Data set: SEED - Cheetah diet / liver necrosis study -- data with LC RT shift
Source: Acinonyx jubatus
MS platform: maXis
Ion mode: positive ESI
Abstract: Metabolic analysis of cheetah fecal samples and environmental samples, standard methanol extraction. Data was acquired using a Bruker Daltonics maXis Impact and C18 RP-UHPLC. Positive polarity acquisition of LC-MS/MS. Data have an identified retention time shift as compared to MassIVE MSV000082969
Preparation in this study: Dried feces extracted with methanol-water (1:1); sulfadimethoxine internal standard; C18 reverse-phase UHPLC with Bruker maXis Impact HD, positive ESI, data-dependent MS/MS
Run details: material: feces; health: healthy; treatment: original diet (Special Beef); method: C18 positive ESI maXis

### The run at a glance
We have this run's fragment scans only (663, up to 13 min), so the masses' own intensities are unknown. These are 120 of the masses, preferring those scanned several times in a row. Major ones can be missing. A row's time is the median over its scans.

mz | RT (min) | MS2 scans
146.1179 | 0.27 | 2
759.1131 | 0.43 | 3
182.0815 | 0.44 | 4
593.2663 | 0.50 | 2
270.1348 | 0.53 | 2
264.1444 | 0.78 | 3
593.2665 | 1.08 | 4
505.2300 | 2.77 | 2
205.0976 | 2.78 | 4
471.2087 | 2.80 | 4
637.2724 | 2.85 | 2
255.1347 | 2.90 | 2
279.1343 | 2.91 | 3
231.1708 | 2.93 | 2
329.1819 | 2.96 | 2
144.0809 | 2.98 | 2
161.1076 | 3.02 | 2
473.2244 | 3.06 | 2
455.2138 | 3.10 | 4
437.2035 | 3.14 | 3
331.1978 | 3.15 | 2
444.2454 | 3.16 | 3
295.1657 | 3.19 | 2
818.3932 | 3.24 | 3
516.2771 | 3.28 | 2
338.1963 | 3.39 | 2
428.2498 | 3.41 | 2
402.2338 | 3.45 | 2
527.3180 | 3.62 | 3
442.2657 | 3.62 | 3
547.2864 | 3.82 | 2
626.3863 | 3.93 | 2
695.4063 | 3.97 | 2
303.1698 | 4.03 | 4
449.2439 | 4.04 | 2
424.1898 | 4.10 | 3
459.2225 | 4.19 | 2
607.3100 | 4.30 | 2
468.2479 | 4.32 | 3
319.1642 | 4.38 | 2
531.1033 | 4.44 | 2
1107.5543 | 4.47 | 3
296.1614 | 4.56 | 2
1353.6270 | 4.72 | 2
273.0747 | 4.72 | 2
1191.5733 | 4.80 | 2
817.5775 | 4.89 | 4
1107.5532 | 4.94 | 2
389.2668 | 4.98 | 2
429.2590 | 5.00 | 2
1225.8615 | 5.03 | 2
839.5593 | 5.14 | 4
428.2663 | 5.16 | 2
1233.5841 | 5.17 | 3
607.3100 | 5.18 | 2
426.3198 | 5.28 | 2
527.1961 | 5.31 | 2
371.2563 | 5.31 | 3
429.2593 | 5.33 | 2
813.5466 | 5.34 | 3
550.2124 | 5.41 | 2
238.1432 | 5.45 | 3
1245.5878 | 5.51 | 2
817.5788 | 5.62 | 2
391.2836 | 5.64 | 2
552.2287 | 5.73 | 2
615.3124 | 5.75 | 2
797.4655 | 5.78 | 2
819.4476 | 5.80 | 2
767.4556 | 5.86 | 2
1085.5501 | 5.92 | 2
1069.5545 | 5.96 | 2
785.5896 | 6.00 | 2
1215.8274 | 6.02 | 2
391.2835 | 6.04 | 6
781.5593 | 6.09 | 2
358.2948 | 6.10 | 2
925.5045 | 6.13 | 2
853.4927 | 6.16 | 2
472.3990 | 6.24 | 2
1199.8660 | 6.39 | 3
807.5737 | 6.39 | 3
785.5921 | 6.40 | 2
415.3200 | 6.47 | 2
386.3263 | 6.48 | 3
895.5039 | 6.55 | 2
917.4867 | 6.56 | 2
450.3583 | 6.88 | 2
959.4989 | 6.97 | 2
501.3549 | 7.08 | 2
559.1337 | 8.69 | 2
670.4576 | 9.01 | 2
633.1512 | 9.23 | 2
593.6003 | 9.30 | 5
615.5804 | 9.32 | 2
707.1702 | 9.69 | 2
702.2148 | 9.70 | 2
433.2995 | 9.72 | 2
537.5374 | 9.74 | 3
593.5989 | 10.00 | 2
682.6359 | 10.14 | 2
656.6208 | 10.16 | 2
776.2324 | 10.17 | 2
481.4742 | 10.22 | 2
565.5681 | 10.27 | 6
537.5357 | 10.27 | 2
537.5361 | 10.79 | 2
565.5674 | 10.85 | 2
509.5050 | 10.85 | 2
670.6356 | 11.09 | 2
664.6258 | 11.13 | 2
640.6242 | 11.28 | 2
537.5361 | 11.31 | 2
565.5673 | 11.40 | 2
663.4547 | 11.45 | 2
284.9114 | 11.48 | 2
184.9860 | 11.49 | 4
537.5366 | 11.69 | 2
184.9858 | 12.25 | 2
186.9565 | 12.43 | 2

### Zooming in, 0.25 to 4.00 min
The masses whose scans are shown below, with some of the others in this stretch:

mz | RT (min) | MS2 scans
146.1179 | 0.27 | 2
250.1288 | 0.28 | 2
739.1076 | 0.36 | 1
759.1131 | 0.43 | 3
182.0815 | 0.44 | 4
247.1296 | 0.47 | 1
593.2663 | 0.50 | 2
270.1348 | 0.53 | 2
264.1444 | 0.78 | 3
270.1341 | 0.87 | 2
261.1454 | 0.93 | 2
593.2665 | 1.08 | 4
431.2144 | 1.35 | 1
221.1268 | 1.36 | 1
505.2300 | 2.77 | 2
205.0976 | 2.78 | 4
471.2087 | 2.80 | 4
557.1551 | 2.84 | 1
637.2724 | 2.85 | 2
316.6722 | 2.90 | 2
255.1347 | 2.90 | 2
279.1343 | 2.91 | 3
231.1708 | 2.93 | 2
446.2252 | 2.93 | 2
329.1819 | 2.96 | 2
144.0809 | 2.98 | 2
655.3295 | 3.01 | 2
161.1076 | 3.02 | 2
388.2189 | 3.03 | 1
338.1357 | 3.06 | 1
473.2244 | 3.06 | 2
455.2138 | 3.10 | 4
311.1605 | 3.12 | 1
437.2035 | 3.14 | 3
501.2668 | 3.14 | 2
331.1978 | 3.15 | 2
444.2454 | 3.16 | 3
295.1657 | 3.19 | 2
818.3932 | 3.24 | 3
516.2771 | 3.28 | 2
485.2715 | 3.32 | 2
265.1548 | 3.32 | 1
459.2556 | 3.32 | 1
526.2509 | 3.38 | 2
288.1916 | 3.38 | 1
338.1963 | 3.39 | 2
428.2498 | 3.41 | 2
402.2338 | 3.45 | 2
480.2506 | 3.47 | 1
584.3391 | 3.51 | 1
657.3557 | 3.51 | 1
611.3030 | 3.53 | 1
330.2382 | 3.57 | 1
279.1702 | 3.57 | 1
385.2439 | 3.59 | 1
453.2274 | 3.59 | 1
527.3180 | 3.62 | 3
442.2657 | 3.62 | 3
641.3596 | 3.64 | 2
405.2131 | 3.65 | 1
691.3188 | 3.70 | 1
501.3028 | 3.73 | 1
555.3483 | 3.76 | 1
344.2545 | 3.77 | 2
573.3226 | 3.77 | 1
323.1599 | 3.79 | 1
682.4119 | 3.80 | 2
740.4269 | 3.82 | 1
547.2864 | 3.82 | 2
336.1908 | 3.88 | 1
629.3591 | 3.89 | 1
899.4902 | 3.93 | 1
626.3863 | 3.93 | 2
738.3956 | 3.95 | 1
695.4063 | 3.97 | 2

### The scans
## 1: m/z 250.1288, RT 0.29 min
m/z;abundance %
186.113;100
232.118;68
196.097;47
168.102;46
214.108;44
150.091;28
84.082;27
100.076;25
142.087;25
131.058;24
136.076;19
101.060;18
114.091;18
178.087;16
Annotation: Ion C10H20NO6+, likely [M+H]+ of C10H19NO6; structure open. Confidence 0.99.
Assigned peaks:
84.082 C5H10N+ (loss of C5H10O6)
100.076 C5H10NO+ (loss of C5H10O5)
101.060 C5H9O2+ (loss of C5H11NO4)
114.091 C6H12NO+ (loss of C4H8O5)
136.076 C8H10NO+
142.087 C7H12NO2+ (loss of C3H8O4)
150.091 C9H12NO+
168.102 C9H14NO2+
178.087 C10H12NO2+
186.113 C9H16NO3+ (loss of CH2O2 + H2O)
196.097 C10H14NO3+ (loss of 3 H2O)
214.108 C10H16NO4+ (loss of 2 H2O)
232.118 C10H18NO5+ (loss of H2O)
Structure candidates for C10H19NO6 [M+H]+, most likely first:
O=C(O)CCCCNCC(=O)C(O)C(O)CO (in silico): 6%
O=C(O)CCCCNCC1(O)OCC(O)C1O: 5%
something else: 89%

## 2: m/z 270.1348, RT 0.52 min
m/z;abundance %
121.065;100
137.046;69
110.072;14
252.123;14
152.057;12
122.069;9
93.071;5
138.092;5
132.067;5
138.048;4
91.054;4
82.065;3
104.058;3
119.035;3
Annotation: Ion C13H20NO5+, likely [M+H]+ of C13H19NO5; structure open. Confidence 0.94. Class: Phenols.
Assigned peaks:
93.071 C7H9+ (loss of C6H11NO5)
121.065 C8H9O+ (loss of C5H11NO4)
132.067 C5H10NO3+ (loss of C8H10O2)
137.046 C4H9O5+ (loss of C9H11N)
138.092 C8H12NO+ (loss of C5H8O4)
152.057 C4H10NO5+ (loss of C9H10)
252.123 C13H18NO4+ (loss of H2O)

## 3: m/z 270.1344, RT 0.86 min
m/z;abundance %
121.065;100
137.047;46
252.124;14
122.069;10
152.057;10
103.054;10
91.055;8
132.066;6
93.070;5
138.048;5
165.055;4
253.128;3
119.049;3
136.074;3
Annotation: Ion C13H20NO5+, likely [M+H]+ of C13H19NO5; structure open. Confidence 0.95.
Assigned peaks:
91.055 C7H7+ (loss of C6H13NO5)
93.070 C7H9+ (loss of C6H11NO5)
103.054 C8H7+ (loss of C5H13NO5)
121.065 C8H9O+ (loss of C5H11NO4)
132.066 C5H10NO3+ (loss of C8H10O2)
252.124 C13H18NO4+ (loss of H2O)

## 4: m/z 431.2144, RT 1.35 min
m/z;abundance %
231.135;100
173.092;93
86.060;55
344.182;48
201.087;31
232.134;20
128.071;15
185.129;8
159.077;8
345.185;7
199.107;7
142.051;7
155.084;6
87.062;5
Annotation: Ion C18H31N4O8+, likely [M+H]+ of C18H30N4O8; structure open. Confidence 0.98.
Assigned peaks:
86.060 C4H8NO+
128.071 C6H10NO2+
142.051 C6H8NO3+
155.084 C12H11+
159.077 C6H11N2O3+
173.092 C7H13N2O3+
185.129 C9H17N2O2+
199.107 C9H15N2O3+
201.087 C8H13N2O4+
231.135 C10H19N2O4+
232.134 C14H18NO2+ (loss of C4H13N3O6)
344.182 C15H26N3O6+ (loss of C3H5NO2)
Structure candidates for C18H30N4O8 [M+H]+, most likely first:
CC(C)C(NC(=O)C1CC(O)CN1C(=O)C1CC(O)CN1C(=O)C(N)CO)C(=O)O (in silico): 20%
something else: 80%

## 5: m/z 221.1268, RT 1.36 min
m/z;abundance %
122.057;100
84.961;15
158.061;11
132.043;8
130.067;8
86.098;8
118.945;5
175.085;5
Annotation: Composition C10H18N2NaO2+; not identified further. Confidence 0.98.
Assigned peaks:
86.098 C5H12N+ (loss of C5H6NNaO2)
122.057 C5H9NNaO+ (loss of C5H9NO)
132.043 C6H7NNaO+ (loss of C4H11NO)
175.085 C8H12N2NaO+ (loss of C2H6O)

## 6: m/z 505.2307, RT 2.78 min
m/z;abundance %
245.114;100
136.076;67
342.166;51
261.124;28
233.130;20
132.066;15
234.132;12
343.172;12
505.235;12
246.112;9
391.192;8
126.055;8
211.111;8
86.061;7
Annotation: Ion C24H33N4O8+, likely [M+H]+ of C24H32N4O8; structure open. Confidence 0.99. Class: Carboxylic acids and derivatives.
Assigned peaks:
86.061 C4H8NO+
126.055 C6H8NO2+
132.066 C5H10NO3+
136.076 C8H10NO+
211.111 C15H15O+
234.132 C10H20NO5+
245.114 C10H17N2O5+
246.112 C14H16NO3+
261.124 C14H17N2O3+
505.235 C24H33N4O8+ precursor
Structure candidates for C24H32N4O8 [M+H]+, most likely first:
NC(Cc1ccc(O)cc1)C(=O)N1CCCC1C(=O)N1CC(O)CC1C(=O)N1CC(O)CC1C(=O)O (in silico): 17%
something else: 83%

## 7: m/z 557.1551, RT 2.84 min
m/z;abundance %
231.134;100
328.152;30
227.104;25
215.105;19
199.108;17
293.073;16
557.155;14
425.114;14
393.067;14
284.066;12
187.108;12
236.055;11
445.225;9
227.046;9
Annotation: Losses from the precursor: C5H8O4 to 425.114. No confident formula. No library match.

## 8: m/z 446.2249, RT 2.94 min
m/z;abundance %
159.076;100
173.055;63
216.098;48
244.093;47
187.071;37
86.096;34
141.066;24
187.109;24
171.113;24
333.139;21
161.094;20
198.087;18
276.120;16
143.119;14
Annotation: Ion C18H32N5O8+, likely [M+H]+ of C18H31N5O8; structure open. Confidence 0.95. Class: Polypeptides.
Assigned peaks:
86.096 C5H12N+
141.066 C6H9N2O2+
143.119 C7H15N2O+
159.076 C6H11N2O3+
171.113 C8H15N2O2+
173.055 C6H9N2O4+
187.071 C7H11N2O4+
187.109 C8H15N2O3+
198.087 C8H12N3O3+
216.098 C8H14N3O4+
244.093 C9H14N3O5+
276.120 C10H18N3O6+ (loss of C8H14N2O2)
333.139 C12H21N4O7+ (loss of C6H11NO)

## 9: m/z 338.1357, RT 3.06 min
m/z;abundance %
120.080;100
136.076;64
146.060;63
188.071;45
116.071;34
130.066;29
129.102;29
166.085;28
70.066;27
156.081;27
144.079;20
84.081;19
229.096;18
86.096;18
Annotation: Best ion formula, uncertain: C15H20N3O6+. A better scan would help confirm this. Confidence 0.75.
Assigned peaks:
70.066 C4H8N+
84.081 C5H10N+
86.096 C5H12N+
116.071 C5H10NO2+
120.080 C8H10N+
129.102 C6H13N2O+
130.066 C9H8N+
136.076 C8H10NO+
144.079 C10H10N+ (loss of C5H10N2O6)
146.060 C9H8NO+ (loss of C6H12N2O5)
156.081 C11H10N+ (loss of C4H10N2O6)
166.085 C9H12NO2+ (loss of C6H8N2O4)
188.071 C11H10NO2+ (loss of C4H10N2O4)
229.096 C13H13N2O2+ (loss of C2H7NO4)
Structure candidates for C15H19N3O6 [M+H]+, most likely first:
Asp-Gly-Phe, NC(CC(=O)O)C(=O)NCC(=O)NC(Cc1ccccc1)C(=O)O: 11%
Gly-Asp-Phe, NCC(=O)NC(CC(=O)O)C(=O)NC(Cc1ccccc1)C(=O)O: 5%
something else: 84%

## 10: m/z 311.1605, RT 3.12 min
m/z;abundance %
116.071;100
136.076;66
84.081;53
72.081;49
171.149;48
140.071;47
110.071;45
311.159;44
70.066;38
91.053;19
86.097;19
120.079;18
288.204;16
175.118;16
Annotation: Best ion formula, uncertain: C15H23N2O5+. This spectrum alone may not be enough to confirm it. Confidence 0.62.
Assigned peaks:
70.066 C4H8N+
72.081 C4H10N+
84.081 C5H10N+
86.097 C5H12N+
91.053 C7H7+
116.071 C5H10NO2+ (loss of C10H13NO3)
120.079 C8H10N+ (loss of C7H13NO5)
136.076 C8H10NO+ (loss of C7H13NO4)
140.071 C7H10NO2+ (loss of C8H13NO3)
171.149 C9H19N2O+ (loss of C6H4O4)
311.159 C15H23N2O5+ precursor

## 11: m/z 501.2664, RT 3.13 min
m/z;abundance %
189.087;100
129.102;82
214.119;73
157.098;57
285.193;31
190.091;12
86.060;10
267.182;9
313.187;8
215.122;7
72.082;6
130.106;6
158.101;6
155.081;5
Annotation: Ion C21H37N6O8+, likely [M+H]+ of C21H36N6O8; structure open. Confidence 0.91.
Assigned peaks:
72.082 C4H10N+
86.060 C4H8NO+
129.102 C6H13N2O+
155.081 C7H11N2O2+
157.098 C7H13N2O2+
214.119 C9H16N3O3+
285.193 C13H25N4O3+
Structure candidates for C21H36N6O8 [M+H]+, most likely first:
CC(C)C(NC(=O)CN)C(=O)NCC(=O)NC(C(=O)N1CC(O)CC1C(=O)NCC(=O)O)C(C)C (in silico): 14%
something else: 86%

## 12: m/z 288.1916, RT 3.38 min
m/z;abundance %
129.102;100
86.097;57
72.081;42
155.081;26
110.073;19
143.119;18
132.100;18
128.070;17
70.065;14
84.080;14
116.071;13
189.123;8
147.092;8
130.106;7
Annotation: Ion C13H26N3O4+, likely [M+H]+ of C13H25N3O4; structure open. Confidence 0.95.
Assigned peaks:
70.065 C4H8N+
72.081 C4H10N+
84.080 C5H10N+
86.097 C5H12N+
116.071 C5H10NO2+ (loss of C8H16N2O2)
128.070 C6H10NO2+ (loss of C7H16N2O2)
129.102 C6H13N2O+ (loss of C7H13NO3)
132.100 C6H14NO2+ (loss of C7H12N2O2)
143.119 C7H15N2O+ (loss of C6H11NO3)
147.092 C9H11N2+
155.081 C7H11N2O2+ (loss of C6H15NO2)
189.123 C8H17N2O3+ (loss of C5H9NO)
Structure candidates for C13H25N3O4 [M+H]+, most likely first:
Gly-Ile-Val, CCC(C)C(NC(=O)CN)C(=O)NC(C(=O)O)C(C)C: 7%
Gly-Val-Ile, CCC(C)C(NC(=O)C(NC(=O)CN)C(C)C)C(=O)O: 6%
something else: 87%

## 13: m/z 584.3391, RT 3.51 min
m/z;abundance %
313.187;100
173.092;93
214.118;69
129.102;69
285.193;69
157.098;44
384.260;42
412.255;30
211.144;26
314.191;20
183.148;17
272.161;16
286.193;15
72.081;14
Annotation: Ion C26H46N7O8+, likely [M+H]+ of C26H45N7O8; structure open. Confidence 0.97.
Assigned peaks:
72.081 C4H10N+
129.102 C6H13N2O+
157.098 C7H13N2O2+
173.092 C7H13N2O3+
183.148 C10H19N2O+
211.144 C11H19N2O2+
214.118 C9H16N3O3+
285.193 C13H25N4O3+

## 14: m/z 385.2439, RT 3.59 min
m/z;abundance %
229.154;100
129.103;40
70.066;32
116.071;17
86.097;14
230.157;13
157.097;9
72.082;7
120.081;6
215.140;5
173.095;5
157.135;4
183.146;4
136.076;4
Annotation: Ion C18H33N4O5+, likely [M+H]+ of C18H32N4O5; structure open. Confidence 0.96.
Assigned peaks:
70.066 C4H8N+
72.082 C4H10N+
86.097 C5H12N+
116.071 C5H10NO2+
120.081 C8H10N+
129.103 C6H13N2O+
157.097 C7H13N2O2+
173.095 C12H13O+
215.140 C10H19N2O3+ (loss of C8H14N2O2)
229.154 C11H21N2O3+ (loss of C7H12N2O2)
Structure candidates for C18H32N4O5 [M+H]+, most likely first:
CCC(C)C(NC(=O)C1CCCN1C(=O)C(NC(=O)CN)C(C)C)C(=O)O (in silico): 12%
CC(C)CC(NC(=O)C1CCCN1C(=O)C(NC(=O)CN)C(C)C)C(=O)O (in silico): 5%
something else: 83%

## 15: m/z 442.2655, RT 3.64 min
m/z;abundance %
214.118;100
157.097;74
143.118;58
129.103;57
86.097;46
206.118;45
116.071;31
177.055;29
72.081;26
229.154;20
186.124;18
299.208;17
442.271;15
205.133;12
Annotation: Ion C20H36N5O6+, likely [M+H]+ of C20H35N5O6; structure open. Confidence 0.98.
Assigned peaks:
72.081 C4H10N+
86.097 C5H12N+
116.071 C5H10NO2+
129.103 C6H13N2O+
143.118 C7H15N2O+
157.097 C7H13N2O2+
177.055 C10H9O3+
186.124 C8H16N3O2+
205.133 C12H17N2O+
206.118 C12H16NO2+
214.118 C9H16N3O3+
229.154 C11H21N2O3+
299.208 C14H27N4O3+ (loss of C6H9NO3)
442.271 C20H36N5O6+ precursor

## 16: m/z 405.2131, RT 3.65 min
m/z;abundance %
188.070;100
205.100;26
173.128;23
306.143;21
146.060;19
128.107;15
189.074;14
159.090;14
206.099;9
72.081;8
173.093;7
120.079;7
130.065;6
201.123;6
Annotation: Likely CC(C)C(N)C(=O)NC(C(=O)NC(Cc1c[nH]c2ccccc12)C(=O)O)C(C)O or a close isomer (C20H28N4O5, [M+H]+). Confidence 0.71.
Assigned peaks:
72.081 C4H10N+
128.107 C7H14NO+
130.065 C9H8N+
146.060 C9H8NO+
173.093 C7H13N2O3+
173.128 C8H17N2O2+
188.070 C11H10NO2+
201.123 C9H17N2O3+
205.100 C16H13+
306.143 C15H20N3O4+ (loss of C5H9NO)

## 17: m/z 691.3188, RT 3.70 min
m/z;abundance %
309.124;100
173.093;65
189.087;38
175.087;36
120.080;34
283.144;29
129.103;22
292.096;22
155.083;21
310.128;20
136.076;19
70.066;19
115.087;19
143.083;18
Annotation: Best ion formula, uncertain: C33H47N4O12+. A better scan would help confirm this. Confidence 0.69.
Assigned peaks:
70.066 C4H8N+
115.087 C5H11N2O+
120.080 C8H10N+
129.103 C6H13N2O+
136.076 C8H10NO+
143.083 C6H11N2O2+
155.083 C7H11N2O2+
173.093 C7H13N2O3+
175.087 C10H11N2O+
189.087 C7H13N2O4+
283.144 C17H19N2O2+
309.124 C18H17N2O3+

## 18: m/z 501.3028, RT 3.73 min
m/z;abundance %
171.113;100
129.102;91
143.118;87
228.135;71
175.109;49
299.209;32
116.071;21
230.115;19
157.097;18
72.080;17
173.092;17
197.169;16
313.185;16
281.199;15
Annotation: Ion C22H41N6O7+, likely [M+H]+ of C22H40N6O7; structure open. Confidence 0.90.
Assigned peaks:
72.080 C4H10N+
116.071 C5H10NO2+
129.102 C6H13N2O+
143.118 C7H15N2O+
157.097 C7H13N2O2+
171.113 C8H15N2O2+
173.092 C7H13N2O3+
175.109 C7H15N2O3+
228.135 C10H18N3O3+

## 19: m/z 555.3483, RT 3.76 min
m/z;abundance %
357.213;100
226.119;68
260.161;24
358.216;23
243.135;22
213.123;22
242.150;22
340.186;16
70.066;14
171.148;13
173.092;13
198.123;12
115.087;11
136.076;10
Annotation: Ion C26H47N6O7+, likely [M+H]+ of C26H46N6O7; structure open. Confidence 0.92.
Assigned peaks:
70.066 C4H8N+
115.087 C5H11N2O+
136.076 C8H10NO+
171.148 C9H19N2O+
173.092 C7H13N2O3+
198.123 C9H16N3O2+
213.123 C10H17N2O3+
226.119 C10H16N3O3+
242.150 C11H20N3O3+
260.161 C11H22N3O4+
340.186 C16H26N3O5+

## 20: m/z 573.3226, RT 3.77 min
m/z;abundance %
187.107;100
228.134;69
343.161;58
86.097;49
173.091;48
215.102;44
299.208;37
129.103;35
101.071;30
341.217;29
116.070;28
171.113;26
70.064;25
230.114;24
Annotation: Ion C25H45N6O9+, likely [M+H]+ of C25H44N6O9; structure open. A better scan would help confirm this. Confidence 0.86.
Assigned peaks:
70.064 C4H8N+
86.097 C5H12N+
101.071 C4H9N2O+
116.070 C5H10NO2+
129.103 C6H13N2O+
171.113 C8H15N2O2+
173.091 C7H13N2O3+
187.107 C8H15N2O3+
228.134 C10H18N3O3+
230.114 C9H16N3O4+
299.208 C14H27N4O3+
343.161 C14H23N4O6+

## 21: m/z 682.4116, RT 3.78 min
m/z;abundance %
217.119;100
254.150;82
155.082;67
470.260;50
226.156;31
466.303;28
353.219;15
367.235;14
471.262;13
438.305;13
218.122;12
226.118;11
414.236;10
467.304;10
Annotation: Best ion formula, uncertain: C32H56N7O9+. Confidence 0.58.
Assigned peaks:
155.082 C7H11N2O2+
226.118 C10H16N3O3+
226.156 C11H20N3O2+
254.150 C12H20N3O3+

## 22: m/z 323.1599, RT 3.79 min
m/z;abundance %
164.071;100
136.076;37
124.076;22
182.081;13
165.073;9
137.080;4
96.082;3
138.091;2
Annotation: Best ion formula, uncertain: C16H23N2O5+. Confidence 0.51.
Assigned peaks:
124.076 C7H10NO+ (loss of C9H13NO4)
136.076 C8H10NO+ (loss of C8H13NO4)
164.071 C9H10NO2+ (loss of C7H13NO3)
182.081 C9H12NO3+ (loss of C7H11NO2)

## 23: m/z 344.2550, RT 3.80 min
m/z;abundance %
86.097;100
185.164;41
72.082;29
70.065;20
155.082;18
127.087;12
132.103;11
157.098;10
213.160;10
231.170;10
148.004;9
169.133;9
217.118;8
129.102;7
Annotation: Ion C17H34N3O4+, likely [M+H]+ of C17H33N3O4; structure open. Confidence 0.93.
Assigned peaks:
70.065 C4H8N+
72.082 C4H10N+
86.097 C5H12N+
127.087 C6H11N2O+
129.102 C6H13N2O+
132.103 C6H14NO2+
155.082 C7H11N2O2+ (loss of C10H23NO2)
157.098 C7H13N2O2+ (loss of C10H21NO2)
169.133 C9H17N2O+ (loss of C8H17NO3)
185.164 C10H21N2O+ (loss of C7H13NO3)
213.160 C11H21N2O2+ (loss of C6H13NO2)
217.118 C9H17N2O4+ (loss of C8H17N)
231.170 C11H23N2O3+ (loss of C6H11NO)
Structure candidates for C17H33N3O4 [M+H]+, most likely first:
Val-Ile-Ile, CCC(C)C(NC(=O)C(NC(=O)C(N)C(C)C)C(C)CC)C(=O)O: 6%
Val-Ile-Leu, CCC(C)C(NC(=O)C(N)C(C)C)C(=O)NC(CC(C)C)C(=O)O: 4%
Val-Leu-Ile, CCC(C)C(NC(=O)C(CC(C)C)NC(=O)C(N)C(C)C)C(=O)O: 3%
something else: 87%

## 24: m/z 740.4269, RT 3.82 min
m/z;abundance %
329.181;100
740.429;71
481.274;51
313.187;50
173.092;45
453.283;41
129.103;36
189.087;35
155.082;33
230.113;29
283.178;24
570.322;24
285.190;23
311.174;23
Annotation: No confident formula. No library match.

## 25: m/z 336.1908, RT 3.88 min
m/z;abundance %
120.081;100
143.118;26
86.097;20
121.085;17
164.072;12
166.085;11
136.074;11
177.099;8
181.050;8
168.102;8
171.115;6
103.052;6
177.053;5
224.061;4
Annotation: Ion C17H26N3O4+, likely [M+H]+ of C17H25N3O4; structure open. Confidence 0.95.
Assigned peaks:
86.097 C5H12N+
120.081 C8H10N+
143.118 C7H15N2O+ (loss of C10H11NO3)
164.072 C9H10NO2+ (loss of C8H16N2O2)
166.085 C9H12NO2+ (loss of C8H14N2O2)
168.102 C9H14NO2+ (loss of C8H12N2O2)
181.050 C9H9O4+ (loss of C8H17N3)

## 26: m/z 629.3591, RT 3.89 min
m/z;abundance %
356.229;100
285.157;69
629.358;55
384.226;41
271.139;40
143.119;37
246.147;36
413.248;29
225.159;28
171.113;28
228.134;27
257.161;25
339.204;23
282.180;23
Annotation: Candidate ion formulas, none certain: C31H53N2O11+ 0.11. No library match.

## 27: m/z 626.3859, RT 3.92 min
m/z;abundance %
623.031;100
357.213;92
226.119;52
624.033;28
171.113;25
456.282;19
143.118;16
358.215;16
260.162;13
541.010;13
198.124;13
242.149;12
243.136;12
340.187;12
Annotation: No confident formula. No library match.

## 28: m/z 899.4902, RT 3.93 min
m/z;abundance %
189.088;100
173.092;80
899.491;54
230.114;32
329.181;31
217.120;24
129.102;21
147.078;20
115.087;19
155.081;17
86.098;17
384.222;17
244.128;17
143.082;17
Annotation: Fragments with one fitting formula: 115.087 C5H11N2O+, 86.098 C5H12N+. Often a marker: 86.098 (leucine or isoleucine immonium); isomers are possible. No confident formula. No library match.

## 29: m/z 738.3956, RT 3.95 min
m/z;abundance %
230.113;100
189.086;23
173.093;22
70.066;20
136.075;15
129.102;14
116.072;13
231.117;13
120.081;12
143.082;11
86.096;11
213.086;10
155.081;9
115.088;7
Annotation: Fragments with one fitting formula: 120.081 C8H10N+, 116.072 C5H10NO2+, 115.088 C5H11N2O+, 86.096 C5H12N+, 70.066 C4H8N+. Often a marker: 70.066 (proline immonium); isomers are possible. No confident formula. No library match.

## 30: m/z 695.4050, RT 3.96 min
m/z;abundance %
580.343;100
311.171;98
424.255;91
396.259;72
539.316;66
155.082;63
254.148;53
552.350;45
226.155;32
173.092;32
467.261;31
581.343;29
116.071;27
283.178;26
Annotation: Best ion formula, uncertain: C32H55N8O9+. Confidence 0.51.
Assigned peaks:
116.071 C5H10NO2+
155.082 C7H11N2O2+
173.092 C7H13N2O3+
226.155 C11H20N3O2+
254.148 C12H20N3O3+

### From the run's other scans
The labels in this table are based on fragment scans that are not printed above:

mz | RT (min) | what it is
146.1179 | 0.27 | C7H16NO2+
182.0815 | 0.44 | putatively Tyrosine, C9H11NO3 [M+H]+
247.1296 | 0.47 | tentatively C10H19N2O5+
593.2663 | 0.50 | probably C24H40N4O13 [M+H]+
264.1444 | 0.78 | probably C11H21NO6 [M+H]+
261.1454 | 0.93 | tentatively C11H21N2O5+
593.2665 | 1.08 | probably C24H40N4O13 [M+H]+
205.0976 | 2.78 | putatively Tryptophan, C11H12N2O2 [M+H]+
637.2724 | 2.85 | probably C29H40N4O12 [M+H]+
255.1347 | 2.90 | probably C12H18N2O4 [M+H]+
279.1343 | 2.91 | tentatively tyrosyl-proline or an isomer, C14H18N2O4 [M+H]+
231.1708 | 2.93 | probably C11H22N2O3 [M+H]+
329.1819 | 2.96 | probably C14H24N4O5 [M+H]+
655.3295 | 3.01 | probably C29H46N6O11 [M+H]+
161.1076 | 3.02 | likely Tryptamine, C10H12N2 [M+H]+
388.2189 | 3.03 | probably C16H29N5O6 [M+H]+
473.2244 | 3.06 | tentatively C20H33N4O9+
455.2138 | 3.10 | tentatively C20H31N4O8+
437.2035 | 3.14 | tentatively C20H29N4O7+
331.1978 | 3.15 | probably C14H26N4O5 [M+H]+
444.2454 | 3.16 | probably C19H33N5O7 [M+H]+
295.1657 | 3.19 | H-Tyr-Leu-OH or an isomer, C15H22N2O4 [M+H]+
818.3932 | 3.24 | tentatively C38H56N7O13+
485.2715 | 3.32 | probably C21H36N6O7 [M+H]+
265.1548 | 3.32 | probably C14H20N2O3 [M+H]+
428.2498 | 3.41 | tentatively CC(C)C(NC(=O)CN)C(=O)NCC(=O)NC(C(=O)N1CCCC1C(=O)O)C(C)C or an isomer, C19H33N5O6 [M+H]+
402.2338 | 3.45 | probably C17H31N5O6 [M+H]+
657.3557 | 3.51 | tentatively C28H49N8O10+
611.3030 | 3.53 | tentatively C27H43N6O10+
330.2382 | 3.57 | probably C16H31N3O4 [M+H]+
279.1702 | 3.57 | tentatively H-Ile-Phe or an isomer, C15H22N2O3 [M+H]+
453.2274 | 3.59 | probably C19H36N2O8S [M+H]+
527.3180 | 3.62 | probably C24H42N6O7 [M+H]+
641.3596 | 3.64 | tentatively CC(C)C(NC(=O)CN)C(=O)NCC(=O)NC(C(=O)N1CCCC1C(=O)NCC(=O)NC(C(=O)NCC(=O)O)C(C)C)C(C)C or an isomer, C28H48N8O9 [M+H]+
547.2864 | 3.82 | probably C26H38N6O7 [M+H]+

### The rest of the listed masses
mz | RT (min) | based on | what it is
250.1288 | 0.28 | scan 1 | probably C10H19NO6 [M+H]+
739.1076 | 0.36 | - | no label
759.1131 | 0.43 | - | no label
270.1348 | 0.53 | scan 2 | probably C13H19NO5 [M+H]+
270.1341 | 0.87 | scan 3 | probably C13H19NO5 [M+H]+
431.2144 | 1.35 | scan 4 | probably C18H30N4O8 [M+H]+
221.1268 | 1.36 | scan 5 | C10H18N2NaO2+
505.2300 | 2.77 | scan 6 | probably C24H32N4O8 [M+H]+
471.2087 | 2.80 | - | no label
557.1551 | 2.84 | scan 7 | no label
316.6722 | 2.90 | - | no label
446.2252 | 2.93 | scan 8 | probably C18H31N5O8 [M+H]+
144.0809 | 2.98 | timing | probably [M+H-NH3]+ of the molecule that gives 161.1076 (likely Tryptamine)
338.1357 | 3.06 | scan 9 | tentatively C15H20N3O6+
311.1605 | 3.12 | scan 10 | tentatively C15H23N2O5+
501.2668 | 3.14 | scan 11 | probably C21H36N6O8 [M+H]+
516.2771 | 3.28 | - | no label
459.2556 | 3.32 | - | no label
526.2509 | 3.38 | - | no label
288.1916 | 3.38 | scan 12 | probably C13H25N3O4 [M+H]+
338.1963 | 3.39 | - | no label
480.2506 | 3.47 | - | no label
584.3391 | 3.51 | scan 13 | probably C26H45N7O8 [M+H]+
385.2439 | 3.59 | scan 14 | probably C18H32N4O5 [M+H]+
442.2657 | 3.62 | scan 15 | probably C20H35N5O6 [M+H]+
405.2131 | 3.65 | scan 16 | likely CC(C)C(N)C(=O)NC(C(=O)NC(Cc1c[nH]c2ccccc12)C(=O)O)C(C)O or an isomer, C20H28N4O5 [M+H]+
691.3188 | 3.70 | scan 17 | tentatively C33H47N4O12+
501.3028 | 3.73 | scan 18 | probably C22H40N6O7 [M+H]+
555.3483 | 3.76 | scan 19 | probably C26H46N6O7 [M+H]+
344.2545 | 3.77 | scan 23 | probably C17H33N3O4 [M+H]+
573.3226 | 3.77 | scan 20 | probably C25H44N6O9 [M+H]+
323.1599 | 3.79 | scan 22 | tentatively C16H23N2O5+
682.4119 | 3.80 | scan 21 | tentatively C32H56N7O9+
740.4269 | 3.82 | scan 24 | no label
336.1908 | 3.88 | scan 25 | probably C17H25N3O4 [M+H]+
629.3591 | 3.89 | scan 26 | no label
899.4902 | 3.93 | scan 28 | no label
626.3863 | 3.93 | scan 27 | no label
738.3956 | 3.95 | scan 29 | no label
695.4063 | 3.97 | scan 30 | tentatively C32H55N8O9+

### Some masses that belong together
- At 3.02 min, 2 masses probably come from one molecule, likely Tryptamine (C10H12N2): 161.1076 [M+H]+ and 144.0809 [M+H-NH3]+.